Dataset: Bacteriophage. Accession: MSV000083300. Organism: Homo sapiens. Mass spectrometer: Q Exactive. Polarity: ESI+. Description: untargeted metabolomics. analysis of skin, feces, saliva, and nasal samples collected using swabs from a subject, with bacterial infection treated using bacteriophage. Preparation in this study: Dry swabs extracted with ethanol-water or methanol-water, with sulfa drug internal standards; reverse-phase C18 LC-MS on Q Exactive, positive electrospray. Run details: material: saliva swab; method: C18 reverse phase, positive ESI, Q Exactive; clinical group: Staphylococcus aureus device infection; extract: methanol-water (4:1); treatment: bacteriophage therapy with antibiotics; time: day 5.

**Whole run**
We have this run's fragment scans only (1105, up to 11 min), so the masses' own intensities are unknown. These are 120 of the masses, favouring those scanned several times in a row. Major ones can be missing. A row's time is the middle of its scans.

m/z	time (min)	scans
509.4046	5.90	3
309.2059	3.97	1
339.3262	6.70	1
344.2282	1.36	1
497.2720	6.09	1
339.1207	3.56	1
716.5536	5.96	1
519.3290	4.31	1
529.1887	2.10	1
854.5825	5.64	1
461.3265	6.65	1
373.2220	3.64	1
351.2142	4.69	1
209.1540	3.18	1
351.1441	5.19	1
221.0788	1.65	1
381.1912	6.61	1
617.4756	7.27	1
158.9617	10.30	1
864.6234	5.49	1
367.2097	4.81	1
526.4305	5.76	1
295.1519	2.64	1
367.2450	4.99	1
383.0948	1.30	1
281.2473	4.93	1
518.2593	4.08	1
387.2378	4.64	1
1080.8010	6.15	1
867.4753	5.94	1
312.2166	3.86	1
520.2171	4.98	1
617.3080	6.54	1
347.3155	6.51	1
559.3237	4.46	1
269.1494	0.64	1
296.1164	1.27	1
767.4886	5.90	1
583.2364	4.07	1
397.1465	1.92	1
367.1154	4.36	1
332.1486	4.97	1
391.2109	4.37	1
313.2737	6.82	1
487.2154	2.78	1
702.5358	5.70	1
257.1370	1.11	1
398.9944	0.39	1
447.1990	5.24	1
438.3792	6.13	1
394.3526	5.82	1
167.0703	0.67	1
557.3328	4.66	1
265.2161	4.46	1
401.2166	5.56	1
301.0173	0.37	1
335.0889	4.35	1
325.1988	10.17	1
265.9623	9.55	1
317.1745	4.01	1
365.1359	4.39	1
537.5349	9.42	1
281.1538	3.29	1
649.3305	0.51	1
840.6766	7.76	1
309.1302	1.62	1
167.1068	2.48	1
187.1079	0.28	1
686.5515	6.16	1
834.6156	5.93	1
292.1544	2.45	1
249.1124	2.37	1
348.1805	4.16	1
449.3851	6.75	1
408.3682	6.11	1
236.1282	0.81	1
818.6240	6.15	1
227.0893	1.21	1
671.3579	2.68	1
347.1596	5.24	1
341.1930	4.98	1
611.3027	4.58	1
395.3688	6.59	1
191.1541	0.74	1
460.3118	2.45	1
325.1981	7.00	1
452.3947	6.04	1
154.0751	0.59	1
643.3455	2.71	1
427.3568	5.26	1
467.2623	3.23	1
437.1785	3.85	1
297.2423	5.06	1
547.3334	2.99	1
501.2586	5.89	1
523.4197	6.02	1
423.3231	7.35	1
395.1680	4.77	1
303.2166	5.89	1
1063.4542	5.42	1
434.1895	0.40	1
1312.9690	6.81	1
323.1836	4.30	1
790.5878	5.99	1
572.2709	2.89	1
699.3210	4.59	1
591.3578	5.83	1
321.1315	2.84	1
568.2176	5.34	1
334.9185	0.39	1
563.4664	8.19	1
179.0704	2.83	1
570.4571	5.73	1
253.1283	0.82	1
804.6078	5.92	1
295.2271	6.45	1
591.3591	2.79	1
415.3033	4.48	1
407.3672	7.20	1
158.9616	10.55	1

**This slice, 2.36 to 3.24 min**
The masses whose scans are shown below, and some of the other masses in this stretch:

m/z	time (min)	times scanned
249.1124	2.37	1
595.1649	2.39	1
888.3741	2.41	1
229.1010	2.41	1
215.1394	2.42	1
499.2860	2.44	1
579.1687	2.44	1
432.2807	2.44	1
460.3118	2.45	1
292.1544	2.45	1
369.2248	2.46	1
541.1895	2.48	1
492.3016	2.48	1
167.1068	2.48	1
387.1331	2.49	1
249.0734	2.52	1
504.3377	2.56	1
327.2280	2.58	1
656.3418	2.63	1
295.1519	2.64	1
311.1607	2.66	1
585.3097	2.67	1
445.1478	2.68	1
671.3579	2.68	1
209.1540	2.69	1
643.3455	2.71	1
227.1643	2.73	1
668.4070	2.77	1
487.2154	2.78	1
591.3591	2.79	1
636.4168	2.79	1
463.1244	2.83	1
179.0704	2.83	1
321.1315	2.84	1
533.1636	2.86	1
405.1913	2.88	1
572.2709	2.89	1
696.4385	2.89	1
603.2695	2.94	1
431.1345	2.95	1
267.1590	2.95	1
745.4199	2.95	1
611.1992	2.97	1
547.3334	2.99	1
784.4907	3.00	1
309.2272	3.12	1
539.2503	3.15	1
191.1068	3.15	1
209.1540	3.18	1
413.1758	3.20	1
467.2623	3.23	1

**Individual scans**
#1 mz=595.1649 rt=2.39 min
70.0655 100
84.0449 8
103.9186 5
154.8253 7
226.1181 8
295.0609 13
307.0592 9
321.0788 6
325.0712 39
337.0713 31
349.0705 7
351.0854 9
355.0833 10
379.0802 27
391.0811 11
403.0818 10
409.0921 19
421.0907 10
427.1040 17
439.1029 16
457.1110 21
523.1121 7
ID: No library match. Formula: undetermined. Small ions: 84.0449 C4H6NO+, 70.0655 C4H8N+. Possible markers: 70.0655 (proline immonium).

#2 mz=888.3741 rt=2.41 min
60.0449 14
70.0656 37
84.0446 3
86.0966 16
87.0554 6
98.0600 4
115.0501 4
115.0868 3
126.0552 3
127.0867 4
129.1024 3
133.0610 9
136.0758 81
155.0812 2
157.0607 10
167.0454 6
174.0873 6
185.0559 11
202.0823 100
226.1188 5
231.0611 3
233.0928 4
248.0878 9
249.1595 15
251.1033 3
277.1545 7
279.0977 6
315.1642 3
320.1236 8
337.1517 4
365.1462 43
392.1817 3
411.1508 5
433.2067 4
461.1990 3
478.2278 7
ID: Ion C39H54N9O15+, likely [M+H]+ of C39H53N9O15; structure open. Confidence 0.78.
Annotated peaks:
- 320.1236: C15H18N3O5+
- 279.0977: C13H15N2O5+
- 277.1545: C15H21N2O3+
- 249.1595: C14H21N2O2+
- 248.0878: C8H14N3O6+
- 233.0928: C12H13N2O3+
- 226.1188: C10H16N3O3+
- 202.0823: C7H12N3O4+
- 185.0559: C7H9N2O4+
- 174.0873: C6H12N3O3+
- 167.0454: C7H7N2O3+
- 157.0607: C6H9N2O3+
- 136.0758: C8H10NO+
- 133.0610: C4H9N2O3+
- 87.0554: C3H7N2O+
- 86.0966: C5H12N+
- 70.0656: C4H8N+
- 60.0449: C2H6NO+

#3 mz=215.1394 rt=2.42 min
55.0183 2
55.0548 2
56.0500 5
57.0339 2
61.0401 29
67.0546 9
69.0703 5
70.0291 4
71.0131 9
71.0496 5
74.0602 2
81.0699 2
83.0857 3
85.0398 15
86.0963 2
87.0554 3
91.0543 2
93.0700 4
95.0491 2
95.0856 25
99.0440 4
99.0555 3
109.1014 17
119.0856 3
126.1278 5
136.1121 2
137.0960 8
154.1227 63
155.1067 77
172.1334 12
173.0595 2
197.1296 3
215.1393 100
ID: Tentatively Dethiobiotin, CC1NC(=O)NC1CCCCCC(=O)O (C10H18N2O3, [M+H]+). Confidence 0.59.
Structure candidates for C10H18N2O3 [M+H]+, most likely first:
- Dethiobiotin, CC1NC(=O)NC1CCCCCC(=O)O, p=0.59
- something else, p=0.41
Annotated peaks:
- 215.1393: C10H19N2O3+ precursor
- 172.1334: C9H18NO2+ loss of HNCO
- 155.1067: C9H15O2+ loss of CH4N2O
- 154.1227: C9H16NO+ loss of CH3NO2
- 137.0960: C9H13O+ loss of CH6N2O2
- 126.1278: C8H16N+ loss of C2H3NO3
- 109.1014: C8H13+ loss of C2H6N2O3
- 99.0440: C5H7O2+ loss of C5H12N2O
- 95.0856: C7H11+ loss of C3H8N2O3
- 93.0700: C7H9+ loss of C3H10N2O3
- 87.0554: C3H7N2O+ loss of C7H12O2
- 85.0398: C3H5N2O+ loss of C7H14O2
- 71.0496: C4H7O+ loss of C6H12N2O2
- 71.0131: C3H3O2+ loss of C7H16N2O
- 70.0291: C3H4NO+ loss of C7H15NO2
- 69.0703: C5H9+ loss of C5H10N2O3
- 67.0546: C5H7+ loss of C5H12N2O3
- 56.0500: C3H6N+ loss of C7H13NO3

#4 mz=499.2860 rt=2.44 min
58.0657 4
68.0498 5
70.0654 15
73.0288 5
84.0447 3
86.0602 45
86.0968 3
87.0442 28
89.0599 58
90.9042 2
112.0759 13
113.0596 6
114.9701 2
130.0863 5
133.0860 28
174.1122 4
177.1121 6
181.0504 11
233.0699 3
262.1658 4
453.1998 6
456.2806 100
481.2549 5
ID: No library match. Formula candidates: C21H43N2O11+, score 0.40. Losses from the precursor: HNCO to 456.2806. Small ions: 133.0860 C6H13O3+, 113.0596 C6H9O2+, 112.0759 C6H10NO+, 89.0599 C4H9O2+, 87.0442 C4H7O2+, 86.0602 C4H8NO+, 70.0654 C4H8N+, 68.0498 C4H6N+. Possible markers: 133.0860 (polyethylene glycol unit), 89.0599 (polyethylene glycol unit), 70.0654 (proline immonium).

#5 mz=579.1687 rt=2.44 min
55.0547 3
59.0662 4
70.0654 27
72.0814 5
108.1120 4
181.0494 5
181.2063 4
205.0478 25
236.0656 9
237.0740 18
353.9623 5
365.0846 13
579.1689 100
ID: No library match. Formula: undetermined. Small ions: 72.0814 C4H10N+, 70.0654 C4H8N+, 55.0547 C4H7+. Possible markers: 70.0654 (proline immonium).

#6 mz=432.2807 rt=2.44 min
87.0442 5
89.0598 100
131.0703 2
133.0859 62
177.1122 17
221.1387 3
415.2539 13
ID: Likely Nonaethylene glycol, OCCOCCOCCOCCOCCOCCOCCOCCOCCO (C18H38O10, [M+NH4]+). Confidence 0.88. Likely class: Organooxygen compounds.
Structure candidates for C18H38O10 [M+NH4]+, most likely first:
- Nonaethylene glycol, OCCOCCOCCOCCOCCOCCOCCOCCOCCO, p=0.88
- something else, p=0.12
Annotated peaks:
- 415.2539: C18H39O10+ loss of NH3
- 177.1122: C8H17O4+ (piece *CCOCCOCCOCCO)
- 133.0859: C6H13O3+ (piece *CCOCCOCCO)
- 89.0598: C4H9O2+ (piece *CCOCCO)
- 87.0442: C4H7O2+

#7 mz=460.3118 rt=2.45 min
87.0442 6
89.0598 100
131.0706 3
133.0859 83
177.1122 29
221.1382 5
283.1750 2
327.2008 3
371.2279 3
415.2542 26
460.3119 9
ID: Tentatively PEG-10EO, CCOCCOCCOCCOCCOCCOCCOCCOCCOCCO (C20H42O10, [M+NH4]+). Confidence 0.55. Likely class: Organooxygen compounds.
Structure candidates for C20H42O10 [M+NH4]+, most likely first:
- PEG-10EO, CCOCCOCCOCCOCCOCCOCCOCCOCCOCCO, p=0.55
- something else, p=0.45
Annotated peaks:
- 460.3119: C20H46NO10+ precursor
- 415.2542: C18H39O10+ loss of C2H7N
- 221.1382: C10H21O5+
- 177.1122: C8H17O4+
- 133.0859: C6H13O3+
- 89.0598: C4H9O2+
- 87.0442: C4H7O2+

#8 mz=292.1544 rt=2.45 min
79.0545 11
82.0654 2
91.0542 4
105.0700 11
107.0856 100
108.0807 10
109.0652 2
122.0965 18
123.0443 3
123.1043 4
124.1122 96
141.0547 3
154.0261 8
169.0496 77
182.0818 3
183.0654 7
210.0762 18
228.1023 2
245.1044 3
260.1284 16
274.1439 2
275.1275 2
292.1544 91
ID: The ion is C16H22NO4+. Confidence 0.99.
Annotated peaks:
- 292.1544: C16H22NO4+ precursor
- 260.1284: C15H18NO3+ loss of CH4O
- 210.0762: C10H12NO4+ loss of C6H10
- 183.0654: C9H11O4+ loss of C7H11N
- 169.0496: C8H9O4+ loss of C8H13N
- 124.1122: C8H14N+ loss of C8H8O4
- 122.0965: C8H12N+ loss of C8H10O4
- 108.0807: C7H10N+ loss of C9H12O4
- 107.0856: C8H11+ loss of C8H11NO4
- 105.0700: C8H9+ loss of C8H13NO4
- 79.0545: C6H7+

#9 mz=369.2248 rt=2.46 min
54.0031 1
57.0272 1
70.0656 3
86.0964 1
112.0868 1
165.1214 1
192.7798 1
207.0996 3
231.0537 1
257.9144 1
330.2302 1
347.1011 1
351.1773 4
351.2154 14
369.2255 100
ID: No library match. Formula candidates: C16H29N6O4+, score 0.62. The first would be C16H28N6O4 as [M+H]+. If C16H29N6O4+: peaks explained: 351.2154 C16H27N6O3+, 207.0996 C8H11N6O+, 112.0868 C5H10N3+, 86.0964 C5H12N+, 70.0656 C4H8N+. Losses from the precursor: H2O to 351.2154.

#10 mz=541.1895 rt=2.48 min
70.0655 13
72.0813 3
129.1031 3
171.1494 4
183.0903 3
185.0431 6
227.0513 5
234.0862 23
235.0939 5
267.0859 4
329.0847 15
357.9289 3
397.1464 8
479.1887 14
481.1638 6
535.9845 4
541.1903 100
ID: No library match. Formula: undetermined. Small ions: 171.1494 C9H19N2O+, 72.0813 C4H10N+, 70.0655 C4H8N+. Possible markers: 70.0655 (proline immonium).

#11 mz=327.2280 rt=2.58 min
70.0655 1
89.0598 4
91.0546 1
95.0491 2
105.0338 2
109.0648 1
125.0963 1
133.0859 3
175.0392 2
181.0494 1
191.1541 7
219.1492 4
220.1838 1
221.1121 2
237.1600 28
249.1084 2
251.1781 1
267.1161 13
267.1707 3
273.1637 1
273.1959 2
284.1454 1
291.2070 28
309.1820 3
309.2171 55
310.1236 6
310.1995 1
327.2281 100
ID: Tentative composition C17H31N2O4+. Confidence 0.70.
Annotated peaks:
- 327.2281: C17H31N2O4+ precursor
- 309.2171: C17H29N2O3+ loss of H2O
- 291.2070: C17H27N2O2+ loss of 2 H2O
- 273.1959: C17H25N2O+ loss of 3 H2O
- 267.1707: C14H23N2O3+ loss of C3H8O
- 237.1600: C13H21N2O2+ loss of C4H10O2
- 191.1541: C12H19N2+ loss of C5H12O4

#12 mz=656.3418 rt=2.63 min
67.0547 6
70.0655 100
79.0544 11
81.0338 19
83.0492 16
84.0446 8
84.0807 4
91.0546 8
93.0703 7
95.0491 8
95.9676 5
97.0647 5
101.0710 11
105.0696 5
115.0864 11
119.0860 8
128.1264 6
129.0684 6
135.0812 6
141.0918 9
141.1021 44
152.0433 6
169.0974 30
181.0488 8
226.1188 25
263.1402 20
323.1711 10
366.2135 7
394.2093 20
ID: Ion C32H46N7O8+, likely [M+H]+ of C32H45N7O8; structure open. Confidence 0.94.
Structure candidates for C32H45N7O8 [M+H]+, most likely first:
- CC(N)C(=O)N1CCCC1C(=O)N1CCCC1C(=O)NC(CCC(N)=O)C(=O)N1CCCC1C(=O)NC(Cc1ccccc1)C(=O)O (in silico), p=0.22
- something else, p=0.78
Annotated peaks:
- 394.2093: C18H28N5O5+
- 263.1402: C14H19N2O3+
- 226.1188: C10H16N3O3+
- 181.0488: C9H9O4+
- 169.0974: C8H13N2O2+
- 141.1021: C7H13N2O+
- 141.0918: C8H13O2+
- 135.0812: C9H11O+
- 119.0860: C9H11+
- 115.0864: C5H11N2O+
- 105.0696: C8H9+
- 101.0710: C4H9N2O+
- 97.0647: C6H9O+
- 95.0491: C6H7O+
- 93.0703: C7H9+
- 91.0546: C7H7+
- 84.0807: C5H10N+
- 84.0446: C4H6NO+
- 83.0492: C5H7O+
- 81.0338: C5H5O+
- 79.0544: C6H7+
- 70.0655: C4H8N+
- 67.0547: C5H7+

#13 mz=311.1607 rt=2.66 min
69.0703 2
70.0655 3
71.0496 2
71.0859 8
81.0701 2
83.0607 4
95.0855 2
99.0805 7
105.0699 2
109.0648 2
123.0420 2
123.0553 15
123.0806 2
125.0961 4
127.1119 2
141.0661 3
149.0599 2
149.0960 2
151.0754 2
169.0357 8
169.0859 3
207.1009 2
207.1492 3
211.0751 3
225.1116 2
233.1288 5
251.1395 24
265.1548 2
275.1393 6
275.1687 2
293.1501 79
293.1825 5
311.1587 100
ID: The ion is C15H23N2O5+. Confidence 0.99.
Annotated peaks:
- 311.1587: C15H23N2O5+ precursor
- 293.1501: C15H21N2O4+ loss of H2O
- 275.1393: C15H19N2O3+ loss of 2 H2O
- 251.1395: C13H19N2O3+ loss of C2H4O2
- 233.1288: C13H17N2O2+ loss of C2H6O3
- 141.0661: C6H9N2O2+ loss of C9H14O3
- 125.0961: C8H13O+ loss of C7H10N2O4
- 123.0553: C6H7N2O+ loss of C9H16O4
- 99.0805: C6H11O+
- 83.0607: C4H7N2+
- 71.0859: C5H11+

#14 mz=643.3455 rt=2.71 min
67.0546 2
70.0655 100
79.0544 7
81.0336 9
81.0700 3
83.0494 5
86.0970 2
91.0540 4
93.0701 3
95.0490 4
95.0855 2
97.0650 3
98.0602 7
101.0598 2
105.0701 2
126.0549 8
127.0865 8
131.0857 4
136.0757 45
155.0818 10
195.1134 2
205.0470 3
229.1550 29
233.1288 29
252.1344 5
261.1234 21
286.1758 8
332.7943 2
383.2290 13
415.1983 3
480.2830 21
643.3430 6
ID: Ion C32H47N6O8+, likely [M+H]+ of C32H46N6O8; structure open. Confidence 0.98.
Structure candidates for C32H46N6O8 [M+H]+, most likely first:
- CCC(C)C(NC(=O)C1CCCN1C(=O)CNC(=O)C1CCCN1C(=O)C1CCCN1C(=O)C(N)Cc1ccc(O)cc1)C(=O)O (in silico), p=0.09
- CC(C)CC(NC(=O)C1CCCN1C(=O)CNC(=O)C1CCCN1C(=O)C1CCCN1C(=O)C(N)Cc1ccc(O)cc1)C(=O)O (in silico), p=0.07
- something else, p=0.84
Annotated peaks:
- 643.3430: C32H47N6O8+ precursor
- 480.2830: C23H38N5O6+ loss of C9H9NO2
- 383.2290: C18H31N4O5+
- 286.1758: C13H24N3O4+
- 261.1234: C14H17N2O3+
- 252.1344: C12H18N3O3+
- 233.1288: C13H17N2O2+
- 229.1550: C11H21N2O3+
- 155.0818: C7H11N2O2+
- 136.0757: C8H10NO+
- 127.0865: C6H11N2O+
- 126.0549: C6H8NO2+
- 98.0602: C5H8NO+
- 91.0540: C7H7+
- 83.0494: C5H7O+
- 81.0336: C5H5O+
- 79.0544: C6H7+
- 70.0655: C4H8N+

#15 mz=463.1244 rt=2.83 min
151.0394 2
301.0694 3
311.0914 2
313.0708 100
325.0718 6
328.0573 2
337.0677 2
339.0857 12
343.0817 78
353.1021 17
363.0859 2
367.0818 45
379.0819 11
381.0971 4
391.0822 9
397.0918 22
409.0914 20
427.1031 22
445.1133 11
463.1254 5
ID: The ion is C22H23O11+. Confidence 1.00. Likely class: Flavonoids.
Annotated peaks:
- 463.1254: C22H23O11+ precursor
- 445.1133: C22H21O10+ loss of H2O
- 427.1031: C22H19O9+ loss of 2 H2O
- 409.0914: C22H17O8+ loss of 3 H2O
- 397.0918: C21H17O8+
- 391.0822: C22H15O7+
- 381.0971: C21H17O7+
- 379.0819: C21H15O7+
- 367.0818: C20H15O7+
- 353.1021: C20H17O6+ loss of C2H6O5
- 343.0817: C18H15O7+ loss of C4H8O4
- 339.0857: C19H15O6+ loss of C3H8O5
- 325.0718: C18H13O6+ loss of C4H10O5
- 313.0708: C17H13O6+ loss of C5H10O5

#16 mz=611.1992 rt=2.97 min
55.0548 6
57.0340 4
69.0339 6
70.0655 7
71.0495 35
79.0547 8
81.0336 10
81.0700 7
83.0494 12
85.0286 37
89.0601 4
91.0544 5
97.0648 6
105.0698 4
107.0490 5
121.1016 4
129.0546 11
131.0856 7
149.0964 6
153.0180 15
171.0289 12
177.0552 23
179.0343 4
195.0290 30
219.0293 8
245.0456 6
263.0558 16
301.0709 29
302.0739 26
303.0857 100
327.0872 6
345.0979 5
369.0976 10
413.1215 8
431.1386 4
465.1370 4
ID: [M+H]+ of C28H34O15: Neohesperidin, COc1ccc(C2CC(=O)c3c(O)cc(OC4OC(CO)C(O)C(O)C4OC4OC(C)C(O)C(O)C4O)cc3O2)cc1O, or an isomer much like it. Confidence 0.94. Likely class: Flavonoids.
Annotated peaks:
- 431.1386: C15H27O14+ loss of C13H8O
- 369.0976: C20H17O7+
- 345.0979: C18H17O7+
- 327.0872: C18H15O6+
- 303.0857: C16H15O6+
- 301.0709: C16H13O6+
- 263.0558: C13H11O6+
- 245.0456: C13H9O5+
- 219.0293: C11H7O5+
- 195.0290: C9H7O5+
- 179.0343: C9H7O4+
- 177.0552: C10H9O3+
- 171.0289: C7H7O5+
- 153.0180: C7H5O4+
- 149.0964: C10H13O+
- 131.0856: C10H11+
- 129.0546: C6H9O3+
- 121.1016: C9H13+
- 107.0490: C7H7O+
- 105.0698: C8H9+
- 97.0648: C6H9O+
- 91.0544: C7H7+
- 89.0601: C4H9O2+
- 85.0286: C4H5O2+
- 83.0494: C5H7O+
- 81.0700: C6H9+
- 81.0336: C5H5O+
- 79.0547: C6H7+
- 71.0495: C4H7O+
- 69.0339: C4H5O+
- 57.0340: C3H5O+
- 55.0548: C4H7+

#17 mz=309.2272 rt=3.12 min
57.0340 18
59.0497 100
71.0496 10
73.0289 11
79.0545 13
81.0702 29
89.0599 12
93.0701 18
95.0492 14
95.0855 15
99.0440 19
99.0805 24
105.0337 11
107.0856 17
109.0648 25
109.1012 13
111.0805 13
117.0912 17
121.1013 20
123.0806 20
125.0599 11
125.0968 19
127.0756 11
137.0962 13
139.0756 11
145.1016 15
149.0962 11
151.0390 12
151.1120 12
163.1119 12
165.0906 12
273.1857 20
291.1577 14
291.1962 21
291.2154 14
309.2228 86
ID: Tentative composition C15H33O6+. Confidence 0.80.
Structure candidates for C15H32O6 [M+H]+, most likely first:
- PPG (5), CC(O)COC(C)COC(C)COC(C)COC(C)CO, p=0.14
- 1,2,3-Tris((1-ethoxy)ethoxy)propane, CCOC(C)OCC(COC(C)OCC)OC(C)OCC, p=0.06
- 2-[2-(2-hydroxypropoxy)propoxy]-7-methyloctane-1,5,7-triol, CC(O)COC(C)COC(CO)CCC(O)CC(C)(C)O, p=0.04
- something else, p=0.76
Annotated peaks:
- 165.0906: C10H13O2+
- 163.1119: C11H15O+
- 151.1120: C10H15O+
- 149.0962: C10H13O+
- 145.1016: C11H13+
- 139.0756: C8H11O2+
- 137.0962: C9H13O+
- 127.0756: C7H11O2+
- 125.0968: C8H13O+
- 125.0599: C7H9O2+
- 123.0806: C8H11O+
- 121.1013: C9H13+
- 117.0912: C6H13O2+ loss of C9H20O4
- 111.0805: C7H11O+
- 109.1012: C8H13+
- 109.0648: C7H9O+
- 107.0856: C8H11+
- 105.0337: C7H5O+
- 99.0805: C6H11O+
- 99.0440: C5H7O2+
- 95.0855: C7H11+
- 95.0492: C6H7O+
- 93.0701: C7H9+
- 89.0599: C4H9O2+
- 81.0702: C6H9+
- 79.0545: C6H7+
- 73.0289: C3H5O2+
- 71.0496: C4H7O+
- 59.0497: C3H7O+
- 57.0340: C3H5O+

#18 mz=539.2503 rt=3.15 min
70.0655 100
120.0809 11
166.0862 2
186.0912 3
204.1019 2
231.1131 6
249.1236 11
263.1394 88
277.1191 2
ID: The ion is C28H35N4O7+. Confidence 0.99. Likely class: Polypeptides.
Annotated peaks:
- 263.1394: C14H19N2O3+
- 249.1236: C13H17N2O3+
- 231.1131: C13H15N2O2+
- 120.0809: C8H10N+
- 70.0655: C4H8N+

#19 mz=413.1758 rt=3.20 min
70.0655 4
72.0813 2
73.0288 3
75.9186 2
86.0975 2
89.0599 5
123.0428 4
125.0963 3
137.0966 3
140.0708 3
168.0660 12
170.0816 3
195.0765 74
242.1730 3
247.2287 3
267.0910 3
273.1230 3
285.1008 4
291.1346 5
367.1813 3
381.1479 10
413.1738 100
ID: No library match. Formula: undetermined. Small ions: 168.0660 C8H10NO3+, 89.0599 C4H9O2+, 70.0655 C4H8N+.

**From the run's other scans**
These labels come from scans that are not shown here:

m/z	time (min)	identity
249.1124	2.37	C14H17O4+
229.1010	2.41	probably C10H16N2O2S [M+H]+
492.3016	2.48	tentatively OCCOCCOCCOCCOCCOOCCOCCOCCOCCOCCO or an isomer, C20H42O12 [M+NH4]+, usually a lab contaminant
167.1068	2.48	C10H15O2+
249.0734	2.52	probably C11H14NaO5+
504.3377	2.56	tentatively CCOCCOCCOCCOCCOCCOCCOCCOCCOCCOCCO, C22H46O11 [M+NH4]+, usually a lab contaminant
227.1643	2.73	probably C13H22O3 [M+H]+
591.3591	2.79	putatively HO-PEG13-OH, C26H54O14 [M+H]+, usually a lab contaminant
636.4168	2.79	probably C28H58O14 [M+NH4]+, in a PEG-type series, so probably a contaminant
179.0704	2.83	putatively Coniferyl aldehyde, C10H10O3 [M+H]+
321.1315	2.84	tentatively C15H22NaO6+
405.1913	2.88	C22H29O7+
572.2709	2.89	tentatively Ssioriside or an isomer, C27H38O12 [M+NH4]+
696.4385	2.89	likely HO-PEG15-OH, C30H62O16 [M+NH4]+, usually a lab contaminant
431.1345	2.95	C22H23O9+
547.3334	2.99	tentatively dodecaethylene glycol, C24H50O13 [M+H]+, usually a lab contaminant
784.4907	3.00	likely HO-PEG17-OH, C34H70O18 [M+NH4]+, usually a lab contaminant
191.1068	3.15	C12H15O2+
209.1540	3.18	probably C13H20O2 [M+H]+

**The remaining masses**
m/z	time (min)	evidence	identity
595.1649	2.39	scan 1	unknown
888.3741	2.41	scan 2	probably C39H53N9O15 [M+H]+
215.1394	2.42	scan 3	tentatively Dethiobiotin, C10H18N2O3 [M+H]+
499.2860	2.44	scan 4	unknown
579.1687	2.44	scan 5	unknown
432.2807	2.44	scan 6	likely Nonaethylene glycol, C18H38O10 [M+NH4]+, usually a lab contaminant
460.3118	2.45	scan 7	tentatively PEG-10EO, C20H42O10 [M+NH4]+, usually a lab contaminant
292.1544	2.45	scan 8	C16H22NO4+
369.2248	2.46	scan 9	unknown
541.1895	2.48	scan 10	unknown
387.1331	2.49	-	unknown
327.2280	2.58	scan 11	tentatively C17H31N2O4+
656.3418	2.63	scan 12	probably C32H45N7O8 [M+H]+
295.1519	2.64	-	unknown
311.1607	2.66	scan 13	C15H23N2O5+
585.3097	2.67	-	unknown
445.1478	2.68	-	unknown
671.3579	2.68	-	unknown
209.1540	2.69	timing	probably [M+H-H2O]+ of the molecule that gives 227.1643 (C13H22O3)
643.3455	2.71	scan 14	probably C32H46N6O8 [M+H]+
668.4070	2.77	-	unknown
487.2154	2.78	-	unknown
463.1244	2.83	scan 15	C22H23O11+
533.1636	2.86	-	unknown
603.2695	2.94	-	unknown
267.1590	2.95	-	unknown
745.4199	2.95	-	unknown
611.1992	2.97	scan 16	Neohesperidin or an isomer, C28H34O15 [M+H]+
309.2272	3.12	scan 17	tentatively C15H33O6+
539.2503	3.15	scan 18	C28H35N4O7+
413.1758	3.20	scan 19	unknown
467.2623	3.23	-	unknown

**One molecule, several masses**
- At 2.73 min, 2 masses probably come from one molecule, C13H22O3: 227.1643 [M+H]+ and 209.1540 [M+H-H2O]+.